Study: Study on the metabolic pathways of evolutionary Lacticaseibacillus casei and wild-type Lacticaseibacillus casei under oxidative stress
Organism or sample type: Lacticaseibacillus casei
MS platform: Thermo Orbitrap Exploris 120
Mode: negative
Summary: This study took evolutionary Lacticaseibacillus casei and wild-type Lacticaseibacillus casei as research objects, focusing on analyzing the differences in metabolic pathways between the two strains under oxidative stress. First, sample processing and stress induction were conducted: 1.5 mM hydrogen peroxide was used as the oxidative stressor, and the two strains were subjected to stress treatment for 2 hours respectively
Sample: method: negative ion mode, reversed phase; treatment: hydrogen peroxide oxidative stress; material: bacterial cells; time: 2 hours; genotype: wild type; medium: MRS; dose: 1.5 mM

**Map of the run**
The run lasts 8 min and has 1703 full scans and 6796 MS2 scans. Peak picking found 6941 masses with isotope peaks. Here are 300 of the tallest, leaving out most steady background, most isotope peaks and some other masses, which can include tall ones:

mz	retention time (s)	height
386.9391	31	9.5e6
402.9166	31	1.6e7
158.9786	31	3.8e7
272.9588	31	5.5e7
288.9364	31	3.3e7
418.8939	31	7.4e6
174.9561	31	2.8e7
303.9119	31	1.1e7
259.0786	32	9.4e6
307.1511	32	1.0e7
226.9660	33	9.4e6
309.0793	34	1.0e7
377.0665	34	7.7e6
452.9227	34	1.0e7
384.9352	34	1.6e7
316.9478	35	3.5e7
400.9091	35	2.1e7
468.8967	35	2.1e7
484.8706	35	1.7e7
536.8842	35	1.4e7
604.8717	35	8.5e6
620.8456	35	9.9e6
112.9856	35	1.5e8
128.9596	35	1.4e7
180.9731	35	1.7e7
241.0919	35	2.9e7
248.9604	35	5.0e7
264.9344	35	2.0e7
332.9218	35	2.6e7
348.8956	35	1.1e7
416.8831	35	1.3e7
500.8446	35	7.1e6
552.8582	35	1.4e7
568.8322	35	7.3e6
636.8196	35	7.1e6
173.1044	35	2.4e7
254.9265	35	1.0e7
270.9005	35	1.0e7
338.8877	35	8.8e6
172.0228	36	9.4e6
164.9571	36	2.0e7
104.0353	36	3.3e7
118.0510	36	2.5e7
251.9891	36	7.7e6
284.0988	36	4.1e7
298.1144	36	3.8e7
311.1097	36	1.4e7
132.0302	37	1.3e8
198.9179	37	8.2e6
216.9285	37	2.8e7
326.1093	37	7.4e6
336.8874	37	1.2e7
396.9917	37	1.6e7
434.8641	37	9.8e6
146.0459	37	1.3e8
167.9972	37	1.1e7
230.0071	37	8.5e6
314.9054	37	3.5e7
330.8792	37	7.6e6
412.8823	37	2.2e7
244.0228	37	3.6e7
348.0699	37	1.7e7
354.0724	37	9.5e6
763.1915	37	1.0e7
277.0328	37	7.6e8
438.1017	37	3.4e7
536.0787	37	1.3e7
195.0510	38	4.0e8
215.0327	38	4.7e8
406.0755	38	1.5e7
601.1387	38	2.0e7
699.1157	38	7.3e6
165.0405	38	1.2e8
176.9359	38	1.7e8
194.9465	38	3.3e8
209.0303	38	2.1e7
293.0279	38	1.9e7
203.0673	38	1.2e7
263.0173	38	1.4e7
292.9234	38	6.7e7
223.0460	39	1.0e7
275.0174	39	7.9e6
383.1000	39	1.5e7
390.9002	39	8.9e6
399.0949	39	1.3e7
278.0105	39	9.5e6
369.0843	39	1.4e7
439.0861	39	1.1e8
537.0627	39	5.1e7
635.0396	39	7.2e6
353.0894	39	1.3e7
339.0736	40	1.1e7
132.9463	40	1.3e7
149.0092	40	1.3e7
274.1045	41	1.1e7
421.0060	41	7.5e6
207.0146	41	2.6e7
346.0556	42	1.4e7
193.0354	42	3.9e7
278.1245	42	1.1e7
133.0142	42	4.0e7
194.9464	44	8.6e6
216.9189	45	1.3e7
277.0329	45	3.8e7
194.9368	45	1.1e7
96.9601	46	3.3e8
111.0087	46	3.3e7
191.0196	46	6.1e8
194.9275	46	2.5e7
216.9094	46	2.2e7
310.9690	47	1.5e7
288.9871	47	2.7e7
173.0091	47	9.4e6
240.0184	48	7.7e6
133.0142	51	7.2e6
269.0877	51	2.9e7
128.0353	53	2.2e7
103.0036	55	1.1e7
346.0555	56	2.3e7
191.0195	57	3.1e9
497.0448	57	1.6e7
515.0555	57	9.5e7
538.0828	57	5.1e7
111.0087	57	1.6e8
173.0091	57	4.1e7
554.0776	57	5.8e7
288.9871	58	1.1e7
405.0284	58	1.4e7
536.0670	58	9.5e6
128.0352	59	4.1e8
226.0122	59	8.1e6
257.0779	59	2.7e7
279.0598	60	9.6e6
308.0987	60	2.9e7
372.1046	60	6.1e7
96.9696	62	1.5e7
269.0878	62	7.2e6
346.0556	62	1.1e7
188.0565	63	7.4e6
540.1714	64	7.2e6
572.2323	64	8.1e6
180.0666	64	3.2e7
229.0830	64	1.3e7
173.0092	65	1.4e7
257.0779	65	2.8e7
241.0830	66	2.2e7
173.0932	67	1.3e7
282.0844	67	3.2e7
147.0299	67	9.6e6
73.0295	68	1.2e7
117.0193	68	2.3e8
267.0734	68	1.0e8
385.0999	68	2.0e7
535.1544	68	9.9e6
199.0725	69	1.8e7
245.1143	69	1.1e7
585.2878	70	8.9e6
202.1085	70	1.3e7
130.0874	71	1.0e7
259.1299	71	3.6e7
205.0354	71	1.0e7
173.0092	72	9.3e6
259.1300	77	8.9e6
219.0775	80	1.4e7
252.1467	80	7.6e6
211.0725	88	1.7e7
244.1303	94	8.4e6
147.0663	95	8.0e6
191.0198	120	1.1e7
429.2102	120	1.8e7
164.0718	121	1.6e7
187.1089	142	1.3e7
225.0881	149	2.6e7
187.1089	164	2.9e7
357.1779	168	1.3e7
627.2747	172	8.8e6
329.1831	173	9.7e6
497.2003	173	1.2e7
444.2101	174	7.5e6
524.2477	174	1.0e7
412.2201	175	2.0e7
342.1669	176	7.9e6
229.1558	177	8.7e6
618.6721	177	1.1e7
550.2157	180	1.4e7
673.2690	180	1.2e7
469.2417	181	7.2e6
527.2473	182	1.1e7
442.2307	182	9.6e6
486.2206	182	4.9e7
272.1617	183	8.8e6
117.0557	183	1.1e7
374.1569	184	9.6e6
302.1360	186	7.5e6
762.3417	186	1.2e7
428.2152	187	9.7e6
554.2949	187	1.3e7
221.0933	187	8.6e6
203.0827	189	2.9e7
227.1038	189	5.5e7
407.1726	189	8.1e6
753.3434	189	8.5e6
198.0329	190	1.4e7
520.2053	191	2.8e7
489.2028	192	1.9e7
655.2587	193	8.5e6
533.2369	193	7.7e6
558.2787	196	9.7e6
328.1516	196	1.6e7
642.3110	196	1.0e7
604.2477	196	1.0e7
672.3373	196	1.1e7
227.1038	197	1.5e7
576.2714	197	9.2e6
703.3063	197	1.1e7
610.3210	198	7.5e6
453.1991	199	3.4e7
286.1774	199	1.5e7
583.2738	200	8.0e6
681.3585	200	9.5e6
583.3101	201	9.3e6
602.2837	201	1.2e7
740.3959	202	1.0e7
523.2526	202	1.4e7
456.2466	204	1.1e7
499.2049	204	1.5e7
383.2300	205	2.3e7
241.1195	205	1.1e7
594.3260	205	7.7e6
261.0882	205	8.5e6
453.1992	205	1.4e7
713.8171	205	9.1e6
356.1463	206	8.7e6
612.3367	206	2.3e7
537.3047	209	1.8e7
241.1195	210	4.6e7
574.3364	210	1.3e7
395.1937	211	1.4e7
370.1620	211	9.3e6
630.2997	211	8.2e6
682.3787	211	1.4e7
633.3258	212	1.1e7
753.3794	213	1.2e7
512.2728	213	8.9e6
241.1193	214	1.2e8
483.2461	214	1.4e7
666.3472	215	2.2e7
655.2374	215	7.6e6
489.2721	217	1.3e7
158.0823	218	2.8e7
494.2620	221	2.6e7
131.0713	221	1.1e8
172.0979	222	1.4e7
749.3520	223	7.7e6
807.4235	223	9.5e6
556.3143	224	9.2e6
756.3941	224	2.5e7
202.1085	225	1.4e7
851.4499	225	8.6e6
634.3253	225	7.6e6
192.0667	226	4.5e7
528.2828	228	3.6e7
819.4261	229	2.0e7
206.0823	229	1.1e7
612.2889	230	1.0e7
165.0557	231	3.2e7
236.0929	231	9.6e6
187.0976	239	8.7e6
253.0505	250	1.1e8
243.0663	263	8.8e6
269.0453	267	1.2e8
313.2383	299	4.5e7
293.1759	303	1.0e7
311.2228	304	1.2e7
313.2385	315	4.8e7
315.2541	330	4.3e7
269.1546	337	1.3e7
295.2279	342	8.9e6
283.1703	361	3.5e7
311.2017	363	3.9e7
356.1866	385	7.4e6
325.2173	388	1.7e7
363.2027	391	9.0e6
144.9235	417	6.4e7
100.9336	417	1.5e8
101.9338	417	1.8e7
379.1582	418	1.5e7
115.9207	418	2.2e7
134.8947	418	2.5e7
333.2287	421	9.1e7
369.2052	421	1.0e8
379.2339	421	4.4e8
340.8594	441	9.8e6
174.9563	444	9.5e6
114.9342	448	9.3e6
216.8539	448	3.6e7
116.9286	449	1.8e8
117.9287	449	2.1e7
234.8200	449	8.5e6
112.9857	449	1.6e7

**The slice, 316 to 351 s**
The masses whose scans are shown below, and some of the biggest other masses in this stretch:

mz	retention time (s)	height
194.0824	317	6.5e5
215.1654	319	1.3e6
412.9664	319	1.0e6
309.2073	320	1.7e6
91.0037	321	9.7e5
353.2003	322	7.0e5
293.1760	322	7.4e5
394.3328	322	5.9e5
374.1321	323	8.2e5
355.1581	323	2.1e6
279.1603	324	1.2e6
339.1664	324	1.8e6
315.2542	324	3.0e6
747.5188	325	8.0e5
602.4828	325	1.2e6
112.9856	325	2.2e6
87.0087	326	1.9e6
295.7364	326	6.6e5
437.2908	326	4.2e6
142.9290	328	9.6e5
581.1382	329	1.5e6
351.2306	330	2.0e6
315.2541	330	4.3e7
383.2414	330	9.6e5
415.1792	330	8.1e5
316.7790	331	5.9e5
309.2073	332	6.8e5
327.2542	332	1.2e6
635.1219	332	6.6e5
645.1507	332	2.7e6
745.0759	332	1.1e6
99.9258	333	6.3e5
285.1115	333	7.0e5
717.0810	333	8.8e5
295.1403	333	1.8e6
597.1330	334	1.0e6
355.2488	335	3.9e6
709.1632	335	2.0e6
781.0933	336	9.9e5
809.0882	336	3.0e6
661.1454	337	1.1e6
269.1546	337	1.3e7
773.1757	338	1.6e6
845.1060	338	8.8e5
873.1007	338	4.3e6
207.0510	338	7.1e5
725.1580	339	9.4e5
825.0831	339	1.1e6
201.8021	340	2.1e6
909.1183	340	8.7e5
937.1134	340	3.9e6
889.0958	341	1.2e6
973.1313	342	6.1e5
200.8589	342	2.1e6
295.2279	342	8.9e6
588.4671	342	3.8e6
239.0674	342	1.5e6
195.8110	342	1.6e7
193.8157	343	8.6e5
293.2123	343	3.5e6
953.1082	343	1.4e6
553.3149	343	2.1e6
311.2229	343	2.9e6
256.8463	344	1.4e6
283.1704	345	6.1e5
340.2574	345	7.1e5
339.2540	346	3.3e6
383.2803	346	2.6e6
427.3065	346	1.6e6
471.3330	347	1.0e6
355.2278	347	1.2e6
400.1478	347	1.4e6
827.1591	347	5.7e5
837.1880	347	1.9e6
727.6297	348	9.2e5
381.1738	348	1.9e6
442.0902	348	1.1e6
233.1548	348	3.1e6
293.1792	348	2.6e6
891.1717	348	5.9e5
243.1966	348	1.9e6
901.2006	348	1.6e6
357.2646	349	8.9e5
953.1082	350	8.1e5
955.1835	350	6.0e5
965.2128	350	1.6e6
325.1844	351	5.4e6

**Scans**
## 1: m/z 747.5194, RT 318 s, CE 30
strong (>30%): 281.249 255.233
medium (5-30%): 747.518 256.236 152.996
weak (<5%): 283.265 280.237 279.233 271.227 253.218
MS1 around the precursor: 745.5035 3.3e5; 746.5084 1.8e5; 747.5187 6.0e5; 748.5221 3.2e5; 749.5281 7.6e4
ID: [M-H]- of PG 16:0_18:1, C40H77O10P (rule-based lipid annotation).
Peak assignments:
  m/z 747.518 precursor
  m/z 283.265 C18H35O2-
  m/z 281.249 C18H33O2-
  m/z 279.233 C18H31O2-
  m/z 271.227 C16H31O3-
  m/z 255.233 C16H31O2-
  m/z 253.218 C16H29O2-
  m/z 152.996 C3H6O5P-

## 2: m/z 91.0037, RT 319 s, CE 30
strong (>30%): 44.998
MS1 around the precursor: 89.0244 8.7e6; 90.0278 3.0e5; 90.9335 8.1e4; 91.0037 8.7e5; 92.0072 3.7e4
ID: The ion is C2H3O4-.
Peak assignments:
  m/z 44.998 CHO2- (loss of CH2O2)

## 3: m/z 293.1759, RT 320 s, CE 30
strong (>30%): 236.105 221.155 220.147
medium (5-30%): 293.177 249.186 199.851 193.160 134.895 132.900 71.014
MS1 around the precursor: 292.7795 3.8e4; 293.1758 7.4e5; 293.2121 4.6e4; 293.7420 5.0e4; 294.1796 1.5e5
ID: Level 4: C17H25O4-.
Peak assignments:
  m/z 293.177 precursor
  m/z 249.186 C16H25O2- (loss of CO2)
  m/z 236.105 C13H16O4-•
  m/z 221.155 C14H21O2- (loss of C3H4O2)
  m/z 220.147 C14H20O2-•
  m/z 193.160 C13H21O- (loss of C4H4O3)
  m/z 71.014 C3H3O2-

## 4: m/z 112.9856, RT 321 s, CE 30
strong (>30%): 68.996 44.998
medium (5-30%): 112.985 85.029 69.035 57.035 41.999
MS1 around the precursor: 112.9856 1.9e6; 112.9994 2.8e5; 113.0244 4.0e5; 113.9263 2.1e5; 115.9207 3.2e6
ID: The ion is C2H2NaO4-. This ion alone may not settle the call.
Peak assignments:
  m/z 112.985 precursor
  m/z 68.996 CH2NaO2- (loss of CO2)
  m/z 44.998 CHO2- (loss of CHNaO2)

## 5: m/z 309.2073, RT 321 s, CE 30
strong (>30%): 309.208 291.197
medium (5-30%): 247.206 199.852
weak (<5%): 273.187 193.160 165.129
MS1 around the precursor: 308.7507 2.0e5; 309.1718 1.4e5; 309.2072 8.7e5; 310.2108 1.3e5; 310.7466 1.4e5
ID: Ion C18H29O4-, likely [M-H]- of C18H30O4; structure open.
Peak assignments:
  m/z 309.208 precursor
  m/z 291.197 C18H27O3- (loss of H2O)
  m/z 247.206 C17H27O- (loss of CH2O3)
  m/z 193.160 C13H21O- (loss of C5H8O3)
  m/z 165.129 C11H17O- (loss of C7H12O3)

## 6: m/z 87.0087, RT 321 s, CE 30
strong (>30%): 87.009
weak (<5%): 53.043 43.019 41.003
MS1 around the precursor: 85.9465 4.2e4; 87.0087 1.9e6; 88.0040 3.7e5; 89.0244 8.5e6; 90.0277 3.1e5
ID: The ion is C3H3O3-.
Peak assignments:
  m/z 87.009 precursor
  m/z 43.019 C2H3O- (loss of CO2)
  m/z 41.003 C2HO- (loss of CH2O2)

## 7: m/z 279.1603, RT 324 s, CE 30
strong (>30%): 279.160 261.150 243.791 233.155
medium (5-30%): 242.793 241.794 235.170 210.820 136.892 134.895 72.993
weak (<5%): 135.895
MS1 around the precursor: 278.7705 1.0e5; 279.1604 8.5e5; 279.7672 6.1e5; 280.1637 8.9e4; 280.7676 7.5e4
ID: The ion is C16H23O4-.
Peak assignments:
  m/z 279.160 precursor
  m/z 261.150 C16H21O3- (loss of H2O)
  m/z 235.170 C15H23O2- (loss of CO2)
  m/z 233.155 C15H21O2- (loss of CH2O2)
  m/z 72.993 C2HO3-

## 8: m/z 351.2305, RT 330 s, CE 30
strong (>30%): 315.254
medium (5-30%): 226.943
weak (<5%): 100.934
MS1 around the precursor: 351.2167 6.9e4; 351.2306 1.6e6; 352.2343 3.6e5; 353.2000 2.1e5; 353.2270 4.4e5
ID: Ion C18H36ClO4-, likely [M+Cl]- of C18H36O4; structure open. Likely class: Fatty Acyls.
Peak assignments:
  m/z 315.254 C18H35O4- (loss of HCl)
Candidates for C18H36O4 [M+Cl]-, with the chance of each:
  9,18-dihydroxyoctadecanoic acid, O=C(O)CCCCCCCC(O)CCCCCCCCCO (0.12)
  9,10-Dihydroxystearic acid, CCCCCCCCC(O)C(O)CCCCCCCC(=O)O (0.09)
  10,18-dihydroxyoctadecanoic acid, O=C(O)CCCCCCCCC(O)CCCCCCCCO (0.08)
  12,18-dihydroxyoctadecanoate, O=C(O)CCCCCCCCCCC(O)CCCCCCO (0.06)
  none of these (0.65)

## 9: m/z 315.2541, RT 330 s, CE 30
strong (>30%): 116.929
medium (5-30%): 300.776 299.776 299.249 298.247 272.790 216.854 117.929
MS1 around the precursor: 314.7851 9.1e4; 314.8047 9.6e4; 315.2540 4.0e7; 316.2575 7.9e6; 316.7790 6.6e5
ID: Comes out with scan 8, and the two masses fit one molecule, C18H36O4, as [M+Cl]- there and [M-H]- here. The ion is then C18H35O4-.

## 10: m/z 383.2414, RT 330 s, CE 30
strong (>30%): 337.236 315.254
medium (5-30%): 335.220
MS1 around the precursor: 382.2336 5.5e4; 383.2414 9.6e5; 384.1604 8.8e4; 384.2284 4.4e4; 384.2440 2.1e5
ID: Appears at about the same time as scan 8, and the two masses fit one molecule, C18H36O4, as [M+Cl]- there and [M-H+HCOONa]- here. The ion is then C19H36NaO6-.
Peak assignments:
  m/z 337.236 C18H34NaO4- (loss of CH2O2)
  m/z 335.220 C18H32NaO4- (loss of CH4O2)
  m/z 315.254 C18H35O4- (loss of CHNaO2)

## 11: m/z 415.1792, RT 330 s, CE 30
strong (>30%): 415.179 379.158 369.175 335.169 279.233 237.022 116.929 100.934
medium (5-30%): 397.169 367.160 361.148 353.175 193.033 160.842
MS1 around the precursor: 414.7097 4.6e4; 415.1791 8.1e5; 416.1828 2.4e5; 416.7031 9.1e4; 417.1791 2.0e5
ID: Precursor loses H2O to 397.169, 2 H2O to 379.158, CH2O2 to 369.175, 3 H2O to 361.148.

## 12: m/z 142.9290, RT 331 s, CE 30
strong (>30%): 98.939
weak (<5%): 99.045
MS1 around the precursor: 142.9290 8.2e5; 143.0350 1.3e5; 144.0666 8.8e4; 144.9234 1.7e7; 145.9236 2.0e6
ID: Likely inorganic or metal-containing ion.

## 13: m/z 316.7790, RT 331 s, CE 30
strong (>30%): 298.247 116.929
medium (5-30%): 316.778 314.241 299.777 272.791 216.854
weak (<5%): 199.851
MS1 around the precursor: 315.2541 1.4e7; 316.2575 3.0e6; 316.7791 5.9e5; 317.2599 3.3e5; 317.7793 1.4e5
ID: Likely inorganic or metal-containing ion. The spectrum may be mixed.

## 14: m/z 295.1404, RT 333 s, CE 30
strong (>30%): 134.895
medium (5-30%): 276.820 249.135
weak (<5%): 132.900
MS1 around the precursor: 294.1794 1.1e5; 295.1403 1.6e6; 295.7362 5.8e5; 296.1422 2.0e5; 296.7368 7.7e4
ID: Likely inorganic or metal-containing ion.

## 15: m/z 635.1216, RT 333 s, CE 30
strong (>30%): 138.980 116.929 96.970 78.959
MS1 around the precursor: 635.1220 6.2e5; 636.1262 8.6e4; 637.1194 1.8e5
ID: Likely inorganic or metal-containing ion.

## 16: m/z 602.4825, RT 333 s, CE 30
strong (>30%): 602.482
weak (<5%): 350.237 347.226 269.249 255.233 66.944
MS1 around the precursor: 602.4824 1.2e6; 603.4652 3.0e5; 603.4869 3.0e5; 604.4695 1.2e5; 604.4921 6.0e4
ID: Tentative composition C34H68NO5S-.

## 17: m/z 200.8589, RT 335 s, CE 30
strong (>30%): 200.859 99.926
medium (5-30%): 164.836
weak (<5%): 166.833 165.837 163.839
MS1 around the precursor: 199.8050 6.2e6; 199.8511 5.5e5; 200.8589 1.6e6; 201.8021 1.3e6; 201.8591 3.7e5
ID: Likely inorganic or metal-containing ion.

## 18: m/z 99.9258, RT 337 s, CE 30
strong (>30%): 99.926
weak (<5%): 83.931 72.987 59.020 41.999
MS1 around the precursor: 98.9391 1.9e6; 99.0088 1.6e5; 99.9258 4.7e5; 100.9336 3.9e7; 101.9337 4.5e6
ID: Likely inorganic or metal-containing ion.

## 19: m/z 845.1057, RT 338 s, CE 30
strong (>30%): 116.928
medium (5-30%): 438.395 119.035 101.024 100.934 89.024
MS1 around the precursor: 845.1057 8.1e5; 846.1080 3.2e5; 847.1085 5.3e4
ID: Fragments with one fitting formula: 119.035 C4H7O4-, 101.024 C4H5O3-, 89.024 C3H5O3-.

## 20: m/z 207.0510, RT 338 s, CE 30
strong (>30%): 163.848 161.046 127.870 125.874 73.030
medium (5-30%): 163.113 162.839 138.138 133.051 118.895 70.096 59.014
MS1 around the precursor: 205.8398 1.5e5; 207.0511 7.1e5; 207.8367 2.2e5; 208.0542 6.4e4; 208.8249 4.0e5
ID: The ion is C7H11O7-. Some main peaks are unassigned, so the spectrum may be mixed.

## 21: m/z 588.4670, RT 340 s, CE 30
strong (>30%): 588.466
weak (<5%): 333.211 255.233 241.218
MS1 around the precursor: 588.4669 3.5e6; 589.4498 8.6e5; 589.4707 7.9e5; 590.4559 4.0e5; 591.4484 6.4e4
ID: Tentative composition C33H66NO5S-.
Peak assignments:
  m/z 588.466 precursor
  m/z 333.211 C17H33O4S-
  m/z 255.233 C16H31O2-
  m/z 241.218 C15H29O2-
Candidates for C33H67NO5S [M-H]-, with the chance of each:
  2-(hexadecanoylamino)-3-hydroxyheptadecane-1-sulfonic acid, CCCCCCCCCCCCCCCC(=O)NC(CS(=O)(=O)O)C(O)CCCCCCCCCCCCCC (0.21)
  none of these (0.79)

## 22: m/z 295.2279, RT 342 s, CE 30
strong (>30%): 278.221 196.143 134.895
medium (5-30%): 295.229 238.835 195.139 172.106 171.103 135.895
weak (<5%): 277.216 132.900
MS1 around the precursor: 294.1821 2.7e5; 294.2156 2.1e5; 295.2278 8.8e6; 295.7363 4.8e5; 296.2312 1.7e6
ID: The ion is C18H31O3-. Some main peaks are unassigned, so the spectrum may be mixed.

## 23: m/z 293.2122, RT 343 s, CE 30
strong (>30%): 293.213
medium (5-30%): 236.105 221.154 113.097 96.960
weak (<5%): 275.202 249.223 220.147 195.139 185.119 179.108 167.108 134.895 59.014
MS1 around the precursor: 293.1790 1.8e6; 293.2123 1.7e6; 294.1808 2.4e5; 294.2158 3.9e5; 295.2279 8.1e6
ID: Ion C18H29O3-, likely [M-H]- of C18H30O3; structure open. Likely class: Fatty Acyls. The spectrum may be mixed.
Peak assignments:
  m/z 293.213 precursor
  m/z 275.202 C18H27O2- (loss of H2O)
  m/z 249.223 C17H29O- (loss of CO2)
  m/z 221.154 C14H21O2- (loss of C4H8O)
  m/z 220.147 C14H20O2-•
  m/z 195.139 C12H19O2- (loss of C6H10O)
  m/z 185.119 C10H17O3- (loss of C8H12)
  m/z 179.108 C11H15O2- (loss of C7H14O)
  m/z 167.108 C10H15O2- (loss of C8H14O)
  m/z 113.097 C7H13O- (loss of C11H16O2)
  m/z 59.014 C2H3O2-

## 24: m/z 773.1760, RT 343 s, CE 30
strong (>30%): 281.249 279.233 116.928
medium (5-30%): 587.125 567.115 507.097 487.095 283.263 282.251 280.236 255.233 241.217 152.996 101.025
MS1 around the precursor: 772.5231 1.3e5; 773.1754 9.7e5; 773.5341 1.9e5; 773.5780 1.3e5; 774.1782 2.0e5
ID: Fragments with one fitting formula: 101.025 C4H5O3-.

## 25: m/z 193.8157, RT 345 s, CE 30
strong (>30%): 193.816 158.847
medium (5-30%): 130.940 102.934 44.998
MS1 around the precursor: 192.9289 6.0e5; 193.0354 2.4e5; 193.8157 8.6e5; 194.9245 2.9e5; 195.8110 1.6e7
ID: Likely inorganic or metal-containing ion.

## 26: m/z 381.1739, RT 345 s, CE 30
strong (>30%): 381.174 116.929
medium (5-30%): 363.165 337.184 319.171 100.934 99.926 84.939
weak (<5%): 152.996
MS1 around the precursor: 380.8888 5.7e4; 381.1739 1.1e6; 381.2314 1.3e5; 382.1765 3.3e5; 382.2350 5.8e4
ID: Reads as chromium adduct ion (CrC18H33O5-).

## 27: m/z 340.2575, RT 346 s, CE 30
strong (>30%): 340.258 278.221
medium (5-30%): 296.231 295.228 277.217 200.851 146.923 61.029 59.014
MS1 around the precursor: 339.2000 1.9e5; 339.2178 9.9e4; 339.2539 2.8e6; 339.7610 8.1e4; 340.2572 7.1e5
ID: Fragments with one fitting formula: 61.029 C2H5O2-, 59.014 C2H3O2-.

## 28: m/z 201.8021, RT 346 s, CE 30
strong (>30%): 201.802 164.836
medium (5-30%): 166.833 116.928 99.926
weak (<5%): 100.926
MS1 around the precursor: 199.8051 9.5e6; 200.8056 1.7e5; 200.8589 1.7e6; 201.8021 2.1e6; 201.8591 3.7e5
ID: Likely inorganic or metal-containing ion.

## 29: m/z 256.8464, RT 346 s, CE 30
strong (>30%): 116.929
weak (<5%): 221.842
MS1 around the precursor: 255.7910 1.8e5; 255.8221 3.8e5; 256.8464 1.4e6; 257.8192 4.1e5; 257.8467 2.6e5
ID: Likely inorganic or metal-containing ion.

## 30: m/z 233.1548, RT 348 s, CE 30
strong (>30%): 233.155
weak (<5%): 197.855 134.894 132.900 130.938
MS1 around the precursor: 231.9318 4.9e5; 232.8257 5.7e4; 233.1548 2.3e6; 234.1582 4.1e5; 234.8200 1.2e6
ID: The ion is C15H21O2-. A better scan would help confirm this.

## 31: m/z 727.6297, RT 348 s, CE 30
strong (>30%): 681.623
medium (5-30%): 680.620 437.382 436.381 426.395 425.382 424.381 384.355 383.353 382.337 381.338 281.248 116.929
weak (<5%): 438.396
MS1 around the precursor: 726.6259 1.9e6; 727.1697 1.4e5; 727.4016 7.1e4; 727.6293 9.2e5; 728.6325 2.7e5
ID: The ion is C43H84NO7-. What was isolated is the M+1 isotope of that ion.

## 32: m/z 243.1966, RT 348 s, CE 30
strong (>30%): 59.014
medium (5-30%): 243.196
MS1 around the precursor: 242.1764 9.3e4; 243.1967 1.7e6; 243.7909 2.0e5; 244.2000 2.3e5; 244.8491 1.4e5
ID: Tentatively hydroxytetradecanoate, CCCCCCCCCCCC(O)CC(=O)O or a related isomer (C14H28O3, [M-H]-). Likely class: Fatty Acyls.
Peak assignments:
  m/z 243.196 precursor
  m/z 59.014 C2H3O2- (loss of C12H24O)

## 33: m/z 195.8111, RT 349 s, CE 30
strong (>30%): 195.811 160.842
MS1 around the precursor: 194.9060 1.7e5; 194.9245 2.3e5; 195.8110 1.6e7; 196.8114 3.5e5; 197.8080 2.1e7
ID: Likely inorganic or metal-containing ion.

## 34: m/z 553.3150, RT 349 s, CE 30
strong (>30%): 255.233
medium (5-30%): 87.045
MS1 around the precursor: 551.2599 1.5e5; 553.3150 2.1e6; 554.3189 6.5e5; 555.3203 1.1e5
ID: Tentative composition C26H50O10P-.
Peak assignments:
  m/z 255.233 C16H31O2-
  m/z 87.045 C4H7O2-

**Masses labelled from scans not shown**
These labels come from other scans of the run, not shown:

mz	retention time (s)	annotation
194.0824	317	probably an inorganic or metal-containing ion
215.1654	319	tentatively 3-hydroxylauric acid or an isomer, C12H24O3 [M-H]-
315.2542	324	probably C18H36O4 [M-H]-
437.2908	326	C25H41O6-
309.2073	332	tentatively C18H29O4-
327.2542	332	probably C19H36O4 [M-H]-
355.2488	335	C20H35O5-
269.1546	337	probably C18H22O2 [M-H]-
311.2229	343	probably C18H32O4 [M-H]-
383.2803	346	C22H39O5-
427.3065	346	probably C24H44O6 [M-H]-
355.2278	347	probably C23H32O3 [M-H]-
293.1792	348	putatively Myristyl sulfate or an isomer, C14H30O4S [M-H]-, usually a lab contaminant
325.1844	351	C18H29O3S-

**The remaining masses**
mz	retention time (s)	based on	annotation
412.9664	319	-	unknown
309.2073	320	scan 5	probably C18H30O4 [M-H]-
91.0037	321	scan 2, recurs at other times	C2H3O4- (perhaps background, or a peak's tail)
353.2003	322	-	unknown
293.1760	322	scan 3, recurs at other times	C17H25O4- (perhaps background, or a peak's tail)
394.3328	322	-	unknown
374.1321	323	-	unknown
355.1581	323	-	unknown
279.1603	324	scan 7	C16H23O4-
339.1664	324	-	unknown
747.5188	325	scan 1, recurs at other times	PG 16:0_18:1 or its isomer BMP, C40H77O10P [M-H]- (perhaps background, or a peak's tail)
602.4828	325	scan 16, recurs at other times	tentatively C34H68NO5S- (perhaps background, or a peak's tail)
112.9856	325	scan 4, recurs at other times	probably C2H2NaO4- (perhaps background, or a peak's tail)
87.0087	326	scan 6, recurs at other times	C3H3O3- (perhaps background, or a peak's tail)
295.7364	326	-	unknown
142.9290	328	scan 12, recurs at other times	probably an inorganic or metal-containing ion (perhaps background, or a peak's tail)
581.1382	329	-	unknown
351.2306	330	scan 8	probably C18H36O4 [M+Cl]-
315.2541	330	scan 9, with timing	probably [M-H]- of the molecule that gives 351.2306 (C18H36O4)
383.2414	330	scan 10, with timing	probably [M-H+HCOONa]- of the molecule that gives 351.2306 (C18H36O4)
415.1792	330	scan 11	unknown
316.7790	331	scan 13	probably an inorganic or metal-containing ion
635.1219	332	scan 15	probably an inorganic or metal-containing ion
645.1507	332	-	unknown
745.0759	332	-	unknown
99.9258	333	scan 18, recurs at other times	probably an inorganic or metal-containing ion (perhaps background, or a peak's tail)
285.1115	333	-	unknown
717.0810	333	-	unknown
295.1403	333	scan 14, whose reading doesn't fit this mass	unknown
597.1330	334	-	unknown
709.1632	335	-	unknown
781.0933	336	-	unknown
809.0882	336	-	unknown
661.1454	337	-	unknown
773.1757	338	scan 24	unknown
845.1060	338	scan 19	unknown
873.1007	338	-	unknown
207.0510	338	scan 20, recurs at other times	probably C7H11O7- (the spectrum may be mixed) (perhaps background, or a peak's tail)
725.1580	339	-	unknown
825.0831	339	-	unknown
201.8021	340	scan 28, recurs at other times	probably an inorganic or metal-containing ion (perhaps background, or a peak's tail)
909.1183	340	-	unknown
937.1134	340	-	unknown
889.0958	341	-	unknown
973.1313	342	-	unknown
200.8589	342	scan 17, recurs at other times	probably an inorganic or metal-containing ion (perhaps background, or a peak's tail)
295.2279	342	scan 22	probably C18H31O3- (the spectrum may be mixed)
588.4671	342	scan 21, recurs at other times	tentatively C33H66NO5S- (perhaps background, or a peak's tail)
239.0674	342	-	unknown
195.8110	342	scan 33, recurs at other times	probably an inorganic or metal-containing ion (perhaps background, or a peak's tail)
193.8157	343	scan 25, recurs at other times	probably an inorganic or metal-containing ion (perhaps background, or a peak's tail)
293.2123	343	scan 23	probably C18H30O3 [M-H]- (the spectrum may be mixed)
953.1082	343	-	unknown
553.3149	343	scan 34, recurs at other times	tentatively C26H50O10P- (perhaps background, or a peak's tail)
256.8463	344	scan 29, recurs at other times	probably an inorganic or metal-containing ion (perhaps background, or a peak's tail)
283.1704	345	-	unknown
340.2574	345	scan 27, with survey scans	probably an isotope peak of 339.2540
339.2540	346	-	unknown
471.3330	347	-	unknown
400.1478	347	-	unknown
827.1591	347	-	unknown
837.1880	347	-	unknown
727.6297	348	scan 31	perhaps an isotope peak of C43H84NO7-
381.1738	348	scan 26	probably a chromium adduct ion
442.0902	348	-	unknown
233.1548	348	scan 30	probably C15H21O2-
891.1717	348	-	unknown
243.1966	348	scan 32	tentatively hydroxytetradecanoate or an isomer, C14H28O3 [M-H]-
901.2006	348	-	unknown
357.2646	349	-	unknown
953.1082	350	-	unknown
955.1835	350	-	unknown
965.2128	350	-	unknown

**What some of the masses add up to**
- At 330 s, 3 masses probably come from one molecule, C18H36O4: 351.2306 [M+Cl]-, 315.2541 [M-H]- and 383.2414 [M-H+HCOONa]-.